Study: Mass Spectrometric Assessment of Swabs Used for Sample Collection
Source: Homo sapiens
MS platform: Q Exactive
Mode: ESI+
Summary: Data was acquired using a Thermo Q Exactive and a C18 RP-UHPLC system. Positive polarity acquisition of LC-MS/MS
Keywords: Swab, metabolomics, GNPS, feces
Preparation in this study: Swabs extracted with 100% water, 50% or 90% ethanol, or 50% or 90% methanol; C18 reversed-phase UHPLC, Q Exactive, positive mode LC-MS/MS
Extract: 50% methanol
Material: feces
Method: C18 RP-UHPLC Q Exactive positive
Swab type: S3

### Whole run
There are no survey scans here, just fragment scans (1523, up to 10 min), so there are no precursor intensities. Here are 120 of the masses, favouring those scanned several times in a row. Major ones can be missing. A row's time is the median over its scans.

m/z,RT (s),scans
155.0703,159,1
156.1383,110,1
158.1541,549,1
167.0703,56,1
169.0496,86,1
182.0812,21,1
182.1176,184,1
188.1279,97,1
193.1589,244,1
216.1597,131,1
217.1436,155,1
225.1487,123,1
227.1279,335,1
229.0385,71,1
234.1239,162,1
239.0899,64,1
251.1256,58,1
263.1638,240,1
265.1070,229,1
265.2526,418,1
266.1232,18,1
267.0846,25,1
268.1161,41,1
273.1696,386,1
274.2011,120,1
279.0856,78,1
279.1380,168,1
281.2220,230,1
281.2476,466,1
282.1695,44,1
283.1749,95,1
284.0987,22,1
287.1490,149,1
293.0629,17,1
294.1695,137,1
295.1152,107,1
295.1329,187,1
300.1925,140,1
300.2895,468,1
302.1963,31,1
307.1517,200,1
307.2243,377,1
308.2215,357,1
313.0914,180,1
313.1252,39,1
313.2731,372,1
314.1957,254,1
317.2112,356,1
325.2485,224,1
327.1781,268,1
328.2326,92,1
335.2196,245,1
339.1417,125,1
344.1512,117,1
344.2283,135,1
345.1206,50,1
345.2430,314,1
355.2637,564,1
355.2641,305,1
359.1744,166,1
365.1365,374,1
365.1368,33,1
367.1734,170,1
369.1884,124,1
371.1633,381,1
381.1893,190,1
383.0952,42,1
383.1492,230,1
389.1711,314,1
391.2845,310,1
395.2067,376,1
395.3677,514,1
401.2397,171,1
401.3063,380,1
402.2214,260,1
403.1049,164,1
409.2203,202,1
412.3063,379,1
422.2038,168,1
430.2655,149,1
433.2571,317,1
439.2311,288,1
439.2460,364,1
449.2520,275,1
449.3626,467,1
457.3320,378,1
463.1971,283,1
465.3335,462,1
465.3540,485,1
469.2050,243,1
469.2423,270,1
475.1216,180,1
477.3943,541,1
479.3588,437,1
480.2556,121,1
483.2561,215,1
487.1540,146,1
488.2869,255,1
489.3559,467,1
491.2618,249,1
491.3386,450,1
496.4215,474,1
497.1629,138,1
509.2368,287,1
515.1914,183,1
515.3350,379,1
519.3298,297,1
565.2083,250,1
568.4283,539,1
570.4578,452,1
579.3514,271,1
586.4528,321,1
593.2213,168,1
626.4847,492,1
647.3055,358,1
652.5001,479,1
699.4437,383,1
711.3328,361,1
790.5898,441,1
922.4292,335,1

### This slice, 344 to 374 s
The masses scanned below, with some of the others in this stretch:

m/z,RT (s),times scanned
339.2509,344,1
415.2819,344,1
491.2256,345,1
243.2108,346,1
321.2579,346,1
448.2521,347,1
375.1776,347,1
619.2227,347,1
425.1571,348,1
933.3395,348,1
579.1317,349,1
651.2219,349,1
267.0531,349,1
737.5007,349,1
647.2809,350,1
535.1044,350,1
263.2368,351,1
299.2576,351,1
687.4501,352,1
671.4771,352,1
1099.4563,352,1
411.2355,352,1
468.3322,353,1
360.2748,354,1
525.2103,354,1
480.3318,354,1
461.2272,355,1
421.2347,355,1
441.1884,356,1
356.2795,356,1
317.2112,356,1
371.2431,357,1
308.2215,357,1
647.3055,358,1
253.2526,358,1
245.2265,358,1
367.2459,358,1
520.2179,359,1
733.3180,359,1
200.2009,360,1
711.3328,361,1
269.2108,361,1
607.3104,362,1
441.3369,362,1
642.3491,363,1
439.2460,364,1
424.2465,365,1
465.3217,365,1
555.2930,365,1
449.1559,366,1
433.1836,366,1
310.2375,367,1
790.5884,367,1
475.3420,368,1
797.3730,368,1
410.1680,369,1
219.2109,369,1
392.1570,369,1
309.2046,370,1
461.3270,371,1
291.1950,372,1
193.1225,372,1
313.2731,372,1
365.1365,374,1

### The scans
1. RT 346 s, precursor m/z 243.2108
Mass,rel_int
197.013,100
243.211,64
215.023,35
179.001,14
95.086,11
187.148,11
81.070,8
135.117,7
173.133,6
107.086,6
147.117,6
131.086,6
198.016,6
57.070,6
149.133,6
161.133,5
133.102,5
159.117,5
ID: Ion formula probably C18H27+. Some main peaks are unassigned, so the spectrum may be mixed.

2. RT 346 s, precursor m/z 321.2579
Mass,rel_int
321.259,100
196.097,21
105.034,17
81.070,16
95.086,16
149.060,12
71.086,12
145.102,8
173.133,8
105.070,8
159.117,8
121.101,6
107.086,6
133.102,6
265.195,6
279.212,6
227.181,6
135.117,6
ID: Ion formula probably C24H33+. The call may need more than this one scan. Confidence 0.66.
Possible structures for C24H36O2 [M+H-2H2O]+ (probability): 0.23 CC12CCC(O)CC1=CC(O)C1C2CCC2(C)C(C3=CCCC3)CCC12; 0.05 CC#CC(C)(O)C1CCC2C3CC=C4CC(O)CCC4(C)C3CCC21C; 0.05 CC12CCC(C3=CCCC3)CC1=CC(O)C1C2CCC2(C)C(O)CCC12; 0.67 not listed
Assigned peaks: 71.086 C5H11+; 81.070 C6H9+; 95.086 C7H11+; 105.070 C8H9+; 107.086 C8H11+; 121.101 C9H13+; 133.102 C10H13+; 135.117 C10H15+; 145.102 C11H13+; 159.117 C12H15+; 173.133 C13H17+; 265.195 C20H25+; 279.212 C21H27+; 321.259 precursor

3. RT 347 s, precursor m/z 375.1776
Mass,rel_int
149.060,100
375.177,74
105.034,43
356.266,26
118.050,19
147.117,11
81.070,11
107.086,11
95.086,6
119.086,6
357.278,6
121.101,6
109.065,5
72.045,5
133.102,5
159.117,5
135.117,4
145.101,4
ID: Ion formula probably C19H28NaO6+. Another ion of the same compound would help confirm this. Confidence 0.73.
Assigned peaks: 81.070 C6H9+; 95.086 C7H11+; 105.034 C7H5O+; 107.086 C8H11+; 109.065 C7H9O+; 119.086 C9H11+; 121.101 C9H13+; 133.102 C10H13+; 135.117 C10H15+; 145.101 C11H13+; 147.117 C11H15+; 149.060 C9H9O2+; 159.117 C12H15+; 375.177 precursor

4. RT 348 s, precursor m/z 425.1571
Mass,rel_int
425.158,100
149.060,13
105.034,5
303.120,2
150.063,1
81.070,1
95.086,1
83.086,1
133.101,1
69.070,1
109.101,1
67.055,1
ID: Tentatively 2-[2-[2-(2-benzoyloxyethoxy)ethoxy]ethoxy]ethyl benzoate, O=C(OCCOCCOCCOCCOC(=O)c1ccccc1)c1ccccc1 (C22H26O7, [M+Na]+). Confidence 0.55.
Possible structures for C22H26O7 [M+Na]+ (probability): 0.55 2-[2-[2-(2-benzoyloxyethoxy)ethoxy]ethoxy]ethyl benzoate, O=C(OCCOCCOCCOCCOC(=O)c1ccccc1)c1ccccc1; 0.45 not listed
Assigned peaks: 69.070 C5H9+; 81.070 C6H9+; 83.086 C6H11+; 95.086 C7H11+; 105.034 C7H5O+; 133.101 C10H13+; 149.060 C9H9O2+; 303.120 C15H20NaO5+; 425.158 precursor

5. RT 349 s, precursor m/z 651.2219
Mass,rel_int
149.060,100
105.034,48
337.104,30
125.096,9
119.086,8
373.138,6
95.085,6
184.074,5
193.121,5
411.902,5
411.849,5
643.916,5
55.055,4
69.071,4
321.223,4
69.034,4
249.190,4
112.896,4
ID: Ion formula probably C36H36NaO10+. Confidence 0.87.
Assigned peaks: 55.055 C4H7+; 69.034 C4H5O+; 69.071 C5H9+; 95.085 C7H11+; 105.034 C7H5O+; 119.086 C9H11+; 125.096 C8H13O+; 149.060 C9H9O2+; 193.121 C10H18NaO2+; 321.223 C23H29O+; 337.104 C18H18NaO5+

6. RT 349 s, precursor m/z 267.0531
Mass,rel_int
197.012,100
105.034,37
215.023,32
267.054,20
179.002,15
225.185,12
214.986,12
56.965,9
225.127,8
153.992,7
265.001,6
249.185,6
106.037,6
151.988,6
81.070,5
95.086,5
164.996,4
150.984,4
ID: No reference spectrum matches. Ranked ion formulas (unconfirmed): C9H15O7S+ 0.19. Small ions: 81.070 C6H9+.

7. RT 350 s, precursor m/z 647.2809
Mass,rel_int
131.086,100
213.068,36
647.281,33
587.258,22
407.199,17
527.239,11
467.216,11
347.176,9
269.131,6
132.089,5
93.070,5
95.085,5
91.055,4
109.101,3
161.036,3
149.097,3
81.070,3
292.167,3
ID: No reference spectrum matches. No confident formula. Neutral losses: C6H12O6 to 467.216. Small ions: 131.086 C10H11+.

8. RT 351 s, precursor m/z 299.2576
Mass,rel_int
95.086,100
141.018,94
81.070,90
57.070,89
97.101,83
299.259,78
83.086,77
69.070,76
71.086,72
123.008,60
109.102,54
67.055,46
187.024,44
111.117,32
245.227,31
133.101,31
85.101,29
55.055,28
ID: Ion C18H35O3+, likely [M+H]+ of C18H34O3; structure open. Confidence 0.81.
Assigned peaks: 55.055 C4H7+; 57.070 C4H9+; 67.055 C5H7+; 69.070 C5H9+; 71.086 C5H11+; 81.070 C6H9+; 83.086 C6H11+; 85.101 C6H13+; 95.086 C7H11+; 97.101 C7H13+; 109.102 C8H13+; 111.117 C8H15+; 133.101 C10H13+; 245.227 C18H29+; 299.259 precursor

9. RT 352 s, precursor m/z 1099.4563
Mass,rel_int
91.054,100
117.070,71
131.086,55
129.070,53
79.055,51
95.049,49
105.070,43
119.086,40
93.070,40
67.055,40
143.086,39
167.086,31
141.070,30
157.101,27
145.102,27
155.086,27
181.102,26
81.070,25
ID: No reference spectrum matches. No confident formula. Small ions: 157.101 C12H13+, 155.086 C12H11+, 145.102 C11H13+, 143.086 C11H11+, 141.070 C11H9+, 131.086 C10H11+, 129.070 C10H9+, 119.086 C9H11+, 117.070 C9H9+, 105.070 C8H9+, 95.049 C6H7O+, 93.070 C7H9+, 91.054 C7H7+, 81.070 C6H9+, 79.055 C6H7+, 67.055 C5H7+.

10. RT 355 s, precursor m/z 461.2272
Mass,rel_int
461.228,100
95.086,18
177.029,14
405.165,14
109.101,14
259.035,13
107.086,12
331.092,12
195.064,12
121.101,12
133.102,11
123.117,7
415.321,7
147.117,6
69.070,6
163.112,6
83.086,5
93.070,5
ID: Ion formula probably C20H39NaO8P+. Another ion of the same compound would help confirm this. Confidence 0.58.
Assigned peaks: 69.070 C5H9+; 83.086 C6H11+; 93.070 C7H9+; 95.086 C7H11+; 107.086 C8H11+; 109.101 C8H13+; 121.101 C9H13+; 123.117 C9H15+; 133.102 C10H13+; 147.117 C11H15+; 163.112 C11H15O+; 177.029 C4H11NaO4P+; 195.064 C8H12NaO4+; 259.035 C8H13NaO6P+; 331.092 C12H21NaO7P+; 405.165 C16H31NaO8P+; 461.228 precursor

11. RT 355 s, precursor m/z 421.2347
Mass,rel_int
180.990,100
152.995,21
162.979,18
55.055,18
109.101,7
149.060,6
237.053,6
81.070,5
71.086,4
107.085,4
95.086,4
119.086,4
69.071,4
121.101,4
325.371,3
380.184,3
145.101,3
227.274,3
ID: Ion formula probably C20H38O7P+. Another ion of the same compound would help confirm this. Confidence 0.64.
Assigned peaks: 55.055 C4H7+; 71.086 C5H11+; 81.070 C6H9+; 95.086 C7H11+; 107.085 C8H11+; 109.101 C8H13+; 149.060 C9H9O2+; 152.995 C3H6O5P+; 162.979 C4H4O5P+; 180.990 C4H6O6P+; 237.053 C8H14O6P+

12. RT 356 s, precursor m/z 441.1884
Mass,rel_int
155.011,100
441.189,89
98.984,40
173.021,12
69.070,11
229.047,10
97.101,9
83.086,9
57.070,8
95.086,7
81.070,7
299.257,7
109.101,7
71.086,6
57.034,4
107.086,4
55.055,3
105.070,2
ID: Ion formula probably C23H30NaO7+. Confidence 0.51.
Assigned peaks: 57.070 C4H9+; 69.070 C5H9+; 71.086 C5H11+; 81.070 C6H9+; 83.086 C6H11+; 95.086 C7H11+; 97.101 C7H13+; 109.101 C8H13+; 173.021 C8H6NaO3+; 229.047 C11H10NaO4+; 441.189 precursor

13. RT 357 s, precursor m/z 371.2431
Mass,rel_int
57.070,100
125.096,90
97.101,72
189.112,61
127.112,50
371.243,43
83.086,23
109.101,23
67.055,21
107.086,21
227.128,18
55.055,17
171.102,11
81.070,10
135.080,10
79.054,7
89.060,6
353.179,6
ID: Ion formula probably C20H35O6+. Confidence 0.88.
Assigned peaks: 55.055 C4H7+; 57.070 C4H9+; 67.055 C5H7+; 79.054 C6H7+; 81.070 C6H9+; 83.086 C6H11+; 89.060 C4H9O2+; 97.101 C7H13+; 107.086 C8H11+; 109.101 C8H13+; 125.096 C8H13O+; 127.112 C8H15O+; 135.080 C9H11O+; 171.102 C9H15O3+; 189.112 C9H17O4+; 227.128 C12H19O4+; 371.243 precursor

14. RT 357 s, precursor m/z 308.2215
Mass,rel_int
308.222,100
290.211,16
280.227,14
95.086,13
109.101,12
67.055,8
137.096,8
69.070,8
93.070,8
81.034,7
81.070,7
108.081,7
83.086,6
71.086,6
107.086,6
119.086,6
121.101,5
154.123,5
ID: The ion is C18H30NO3+. Confidence 0.94.
Assigned peaks: 67.055 C5H7+; 69.070 C5H9+; 71.086 C5H11+; 81.034 C5H5O+; 81.070 C6H9+; 83.086 C6H11+; 93.070 C7H9+; 95.086 C7H11+; 107.086 C8H11+; 108.081 C7H10N+; 109.101 C8H13+; 119.086 C9H11+; 121.101 C9H13+; 137.096 C9H13O+; 154.123 C9H16NO+; 280.227 C17H30NO2+; 308.222 precursor

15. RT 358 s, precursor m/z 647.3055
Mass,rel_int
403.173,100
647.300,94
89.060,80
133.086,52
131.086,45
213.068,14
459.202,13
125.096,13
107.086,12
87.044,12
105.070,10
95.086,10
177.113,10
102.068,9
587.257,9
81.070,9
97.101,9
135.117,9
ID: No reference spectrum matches. Ranked ion formulas (unconfirmed): C32H48NaO12+ 0.12. Small ions: 135.117 C10H15+, 133.086 C6H13O3+, 131.086 C10H11+, 125.096 C8H13O+, 107.086 C8H11+, 105.070 C8H9+, 97.101 C7H13+, 95.086 C7H11+, 89.060 C4H9O2+, 87.044 C4H7O2+, 81.070 C6H9+.

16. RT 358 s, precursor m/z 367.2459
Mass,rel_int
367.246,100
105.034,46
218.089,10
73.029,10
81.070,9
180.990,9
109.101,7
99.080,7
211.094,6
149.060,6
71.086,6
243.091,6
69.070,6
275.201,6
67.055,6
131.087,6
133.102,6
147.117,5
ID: Ion formula probably C19H36NaO5+. Another ion of the same compound would help confirm this. Confidence 0.64.
Assigned peaks: 67.055 C5H7+; 69.070 C5H9+; 71.086 C5H11+; 73.029 C3H5O2+; 81.070 C6H9+; 99.080 C6H11O+; 105.034 C7H5O+; 109.101 C8H13+; 133.102 C10H13+; 147.117 C11H15+; 149.060 C9H9O2+; 211.094 C9H16NaO4+; 275.201 C18H27O2+; 367.246 precursor

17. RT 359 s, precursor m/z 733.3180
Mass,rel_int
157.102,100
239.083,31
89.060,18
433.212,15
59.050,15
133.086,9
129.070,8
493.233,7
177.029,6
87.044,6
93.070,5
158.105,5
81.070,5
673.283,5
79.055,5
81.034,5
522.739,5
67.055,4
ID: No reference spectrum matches. No confident formula. Small ions: 157.102 C12H13+, 133.086 C6H13O3+, 129.070 C10H9+, 93.070 C7H9+, 89.060 C4H9O2+, 87.044 C4H7O2+, 81.070 C6H9+, 59.050 C3H7O+.

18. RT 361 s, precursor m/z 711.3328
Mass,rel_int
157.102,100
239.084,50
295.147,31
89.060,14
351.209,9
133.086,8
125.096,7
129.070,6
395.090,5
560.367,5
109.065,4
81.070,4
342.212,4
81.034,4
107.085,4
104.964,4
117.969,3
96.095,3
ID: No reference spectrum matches. No confident formula. Small ions: 157.102 C12H13+, 133.086 C6H13O3+, 129.070 C10H9+, 125.096 C8H13O+, 89.060 C4H9O2+.

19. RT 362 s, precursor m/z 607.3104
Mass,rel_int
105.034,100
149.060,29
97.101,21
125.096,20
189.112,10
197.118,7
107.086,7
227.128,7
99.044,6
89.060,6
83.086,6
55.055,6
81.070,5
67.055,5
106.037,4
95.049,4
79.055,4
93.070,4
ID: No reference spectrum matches. Ranked ion formulas (unconfirmed): C32H47O11+ 0.72. Top candidate: [M+H]+ of C32H46O11. Assuming C32H47O11+: fragment formulas: 227.128 C12H19O4+, 197.118 C11H17O3+, 189.112 C9H17O4+, 149.060 C9H9O2+, 125.096 C8H13O+, 107.086 C8H11+, 105.034 C7H5O+, 99.044 C5H7O2+, 97.101 C7H13+, 95.049 C6H7O+, 89.060 C4H9O2+, 83.086 C6H11+, 81.070 C6H9+, 79.055 C6H7+, 67.055 C5H7+, 55.055 C4H7+.

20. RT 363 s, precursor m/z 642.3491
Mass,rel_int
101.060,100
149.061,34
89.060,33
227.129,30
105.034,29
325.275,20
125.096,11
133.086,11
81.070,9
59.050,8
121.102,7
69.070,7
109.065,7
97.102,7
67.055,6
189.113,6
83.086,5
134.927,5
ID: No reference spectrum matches. No confident formula. Small ions: 133.086 C6H13O3+, 125.096 C8H13O+, 121.102 C9H13+, 101.060 C5H9O2+, 97.102 C7H13+, 89.060 C4H9O2+, 83.086 C6H11+, 81.070 C6H9+, 69.070 C5H9+, 67.055 C5H7+, 59.050 C3H7O+.

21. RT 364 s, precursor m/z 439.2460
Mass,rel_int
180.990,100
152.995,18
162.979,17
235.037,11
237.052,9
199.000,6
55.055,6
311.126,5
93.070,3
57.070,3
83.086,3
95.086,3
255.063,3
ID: Ion C20H40O8P+, likely [M+H]+ of C20H39O8P; structure open. Confidence 0.79.
Possible structures for C20H39O8P [M+H]+ (probability): 0.12 CCCCOC(=O)C(CC(=O)OCCCCO)P(=O)(OCCCC)OCCCC (in silico); 0.03 CCCCOC(=O)C(CC(=O)OCC(O)CC)P(=O)(OCCCC)OCCCC (in silico); 0.85 not listed
Assigned peaks: 55.055 C4H7+; 152.995 C3H6O5P+; 162.979 C4H4O5P+; 180.990 C4H6O6P+; 199.000 C4H8O7P+; 235.037 C8H12O6P+; 237.052 C8H14O6P+; 311.126 C12H24O7P+

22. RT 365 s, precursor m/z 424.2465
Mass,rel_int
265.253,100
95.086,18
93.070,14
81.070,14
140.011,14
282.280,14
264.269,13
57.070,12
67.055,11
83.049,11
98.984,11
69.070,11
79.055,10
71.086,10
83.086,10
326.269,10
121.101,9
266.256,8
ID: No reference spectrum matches. Ranked ion formulas (unconfirmed): C19H39NO7P+ 0.64. Top candidate: [M+H]+ of C19H38NO7P. Assuming C19H39NO7P+: peaks explained: 326.269 C19H36NO3+, 282.280 C18H36NO+, 265.253 C18H33O+, 264.269 C18H34N+, 140.011 C2H7NO4P+, 121.101 C9H13+, 98.984 H4O4P+, 95.086 C7H11+, 93.070 C7H9+, 83.086 C6H11+, 83.049 C5H7O+, 81.070 C6H9+, 79.055 C6H7+, 71.086 C5H11+, 69.070 C5H9+, 67.055 C5H7+, 57.070 C4H9+.

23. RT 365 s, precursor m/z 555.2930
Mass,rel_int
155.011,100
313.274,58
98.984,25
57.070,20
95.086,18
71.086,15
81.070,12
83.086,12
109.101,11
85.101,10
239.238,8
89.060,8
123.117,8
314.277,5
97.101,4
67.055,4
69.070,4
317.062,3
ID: Likely the lipid LPI 16:0 (C25H49O12P, [M+H-H2O]+). Confidence 0.82.
Assigned peaks: 57.070 C4H9+; 67.055 C5H7+; 71.086 C5H11+; 81.070 C6H9+; 83.086 C6H11+; 85.101 C6H13+; 89.060 C4H9O2+; 95.086 C7H11+; 97.101 C7H13+; 98.984 H4O4P+; 109.101 C8H13+; 123.117 C9H15+; 155.011 C3H8O5P+; 239.238 C16H31O+; 313.274 C19H37O3+

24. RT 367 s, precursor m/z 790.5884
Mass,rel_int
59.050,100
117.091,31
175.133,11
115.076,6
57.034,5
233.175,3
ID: [M+NH4]+ of C39H80O14, probably CC(O)COC(C)COC(C)COC(C)COC(C)COC(C)COC(C)COC(C)COC(C)COC(C)COC(C)COC(C)COC(C)CO. Confidence 0.77.
Possible structures for C39H80O14 [M+NH4]+ (probability): 0.77 CC(O)COC(C)COC(C)COC(C)COC(C)COC(C)COC(C)COC(C)COC(C)COC(C)COC(C)COC(C)COC(C)CO; 0.23 not listed
Assigned peaks: 57.034 C3H5O+; 59.050 C3H7O+; 115.076 C6H11O2+; 117.091 C6H13O2+; 175.133 C9H19O3+

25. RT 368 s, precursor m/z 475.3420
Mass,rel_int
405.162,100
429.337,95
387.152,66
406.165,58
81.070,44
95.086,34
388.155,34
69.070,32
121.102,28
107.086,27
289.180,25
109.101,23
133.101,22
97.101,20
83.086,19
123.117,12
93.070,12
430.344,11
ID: The ion is C29H47O5+. Confidence 0.99.
Assigned peaks: 69.070 C5H9+; 81.070 C6H9+; 83.086 C6H11+; 93.070 C7H9+; 95.086 C7H11+; 97.101 C7H13+; 107.086 C8H11+; 109.101 C8H13+; 121.102 C9H13+; 123.117 C9H15+; 133.101 C10H13+; 289.180 C18H25O3+; 429.337 C28H45O3+; 430.344 C28H46O3+•

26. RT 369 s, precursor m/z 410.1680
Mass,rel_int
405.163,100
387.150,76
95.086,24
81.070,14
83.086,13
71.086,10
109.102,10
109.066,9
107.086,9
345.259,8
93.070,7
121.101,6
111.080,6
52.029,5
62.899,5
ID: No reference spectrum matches. No confident formula. Small ions: 121.101 C9H13+, 109.102 C8H13+, 109.066 C7H9O+, 107.086 C8H11+, 95.086 C7H11+, 93.070 C7H9+, 83.086 C6H11+, 81.070 C6H9+, 71.086 C5H11+.

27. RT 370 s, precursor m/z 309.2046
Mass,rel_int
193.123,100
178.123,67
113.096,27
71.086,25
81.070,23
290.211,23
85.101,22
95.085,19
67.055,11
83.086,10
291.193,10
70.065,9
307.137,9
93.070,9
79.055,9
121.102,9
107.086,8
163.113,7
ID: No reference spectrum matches. No confident formula. Small ions: 113.096 C7H13O+, 107.086 C8H11+, 95.085 C7H11+, 93.070 C7H9+, 85.101 C6H13+, 83.086 C6H11+, 81.070 C6H9+, 79.055 C6H7+, 71.086 C5H11+, 70.065 C4H8N+, 67.055 C5H7+.

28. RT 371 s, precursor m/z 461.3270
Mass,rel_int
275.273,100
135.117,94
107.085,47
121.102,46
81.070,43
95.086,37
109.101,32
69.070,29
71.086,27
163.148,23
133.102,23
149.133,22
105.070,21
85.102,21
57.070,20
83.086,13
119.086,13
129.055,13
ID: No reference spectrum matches. Ranked ion formulas (unconfirmed): C28H45O5+ 0.90. Assuming C28H45O5+: peaks explained: 275.273 C20H35+, 163.148 C12H19+, 149.133 C11H17+, 135.117 C10H15+, 133.102 C10H13+, 129.055 C6H9O3+, 121.102 C9H13+, 119.086 C9H11+, 109.101 C8H13+, 107.085 C8H11+, 105.070 C8H9+, 95.086 C7H11+, 85.102 C6H13+, 83.086 C6H11+, 81.070 C6H9+, 71.086 C5H11+, 69.070 C5H9+, 57.070 C4H9+.

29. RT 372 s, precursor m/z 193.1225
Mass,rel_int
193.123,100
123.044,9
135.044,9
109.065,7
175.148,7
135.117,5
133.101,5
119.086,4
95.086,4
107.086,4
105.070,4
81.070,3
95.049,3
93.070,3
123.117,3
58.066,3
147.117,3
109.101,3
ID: Ion C12H17O2+, likely [M+H]+ of C12H16O2; structure open. Confidence 0.79.
Assigned peaks: 81.070 C6H9+; 93.070 C7H9+; 95.049 C6H7O+; 95.086 C7H11+; 105.070 C8H9+; 107.086 C8H11+; 109.065 C7H9O+; 109.101 C8H13+; 119.086 C9H11+; 123.044 C7H7O2+; 123.117 C9H15+; 133.101 C10H13+; 135.044 C8H7O2+; 135.117 C10H15+; 147.117 C11H15+; 193.123 precursor

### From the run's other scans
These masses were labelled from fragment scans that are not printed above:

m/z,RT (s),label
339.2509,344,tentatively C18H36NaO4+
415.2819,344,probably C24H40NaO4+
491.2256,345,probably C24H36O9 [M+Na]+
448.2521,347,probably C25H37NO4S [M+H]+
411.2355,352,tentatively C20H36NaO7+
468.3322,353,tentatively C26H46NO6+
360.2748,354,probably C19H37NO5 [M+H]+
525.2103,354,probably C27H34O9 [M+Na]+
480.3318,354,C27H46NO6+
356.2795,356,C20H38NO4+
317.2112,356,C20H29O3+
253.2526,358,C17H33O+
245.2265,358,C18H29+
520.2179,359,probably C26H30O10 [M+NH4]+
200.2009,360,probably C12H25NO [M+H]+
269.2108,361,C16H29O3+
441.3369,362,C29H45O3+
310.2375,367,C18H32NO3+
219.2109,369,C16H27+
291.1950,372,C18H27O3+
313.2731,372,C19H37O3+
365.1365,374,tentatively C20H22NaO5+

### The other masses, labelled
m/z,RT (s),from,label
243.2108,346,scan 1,tentatively C18H27+ (the spectrum may be mixed)
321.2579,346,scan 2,tentatively C24H33+
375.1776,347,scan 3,tentatively C19H28NaO6+
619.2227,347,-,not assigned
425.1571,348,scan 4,"tentatively 2-[2-[2-(2-benzoyloxyethoxy)ethoxy]ethoxy]ethyl benzoate, C22H26O7 [M+Na]+, usually a lab contaminant"
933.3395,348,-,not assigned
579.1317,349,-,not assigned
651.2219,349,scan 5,tentatively C36H36NaO10+
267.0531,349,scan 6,not assigned
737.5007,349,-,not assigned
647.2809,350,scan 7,not assigned
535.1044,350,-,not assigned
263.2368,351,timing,probably [M+H-2H2O]+ of the molecule that gives 299.2576 (C18H34O3)
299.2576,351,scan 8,probably C18H34O3 [M+H]+
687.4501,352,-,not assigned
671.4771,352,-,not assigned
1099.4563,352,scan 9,not assigned
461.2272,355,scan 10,tentatively C20H39NaO8P+
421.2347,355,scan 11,tentatively C20H38O7P+
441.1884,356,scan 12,tentatively C23H30NaO7+
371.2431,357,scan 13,tentatively C20H35O6+
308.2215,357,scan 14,C18H30NO3+
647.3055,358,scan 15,not assigned
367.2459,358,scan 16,tentatively C19H36NaO5+
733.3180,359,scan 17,not assigned
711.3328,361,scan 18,not assigned
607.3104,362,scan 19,not assigned
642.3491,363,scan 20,not assigned
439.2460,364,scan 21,probably C20H39O8P [M+H]+
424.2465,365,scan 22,not assigned
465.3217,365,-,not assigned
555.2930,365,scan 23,"likely LPI 16:0, C25H49O12P [M+H-H2O]+"
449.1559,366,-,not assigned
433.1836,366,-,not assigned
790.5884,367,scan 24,"likely CC(O)COC(C)COC(C)COC(C)COC(C)COC(C)COC(C)COC(C)COC(C)COC(C)COC(C)COC(C)COC(C)CO, C39H80O14 [M+NH4]+, usually a lab contaminant"
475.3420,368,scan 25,C29H47O5+
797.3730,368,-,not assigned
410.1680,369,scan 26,not assigned
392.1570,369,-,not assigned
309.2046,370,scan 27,not assigned
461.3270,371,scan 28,not assigned
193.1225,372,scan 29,probably C12H16O2 [M+H]+

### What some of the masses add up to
- At 351 s, 2 masses probably come from one molecule, C18H34O3: 299.2576 [M+H]+ and 263.2368 [M+H-2H2O]+.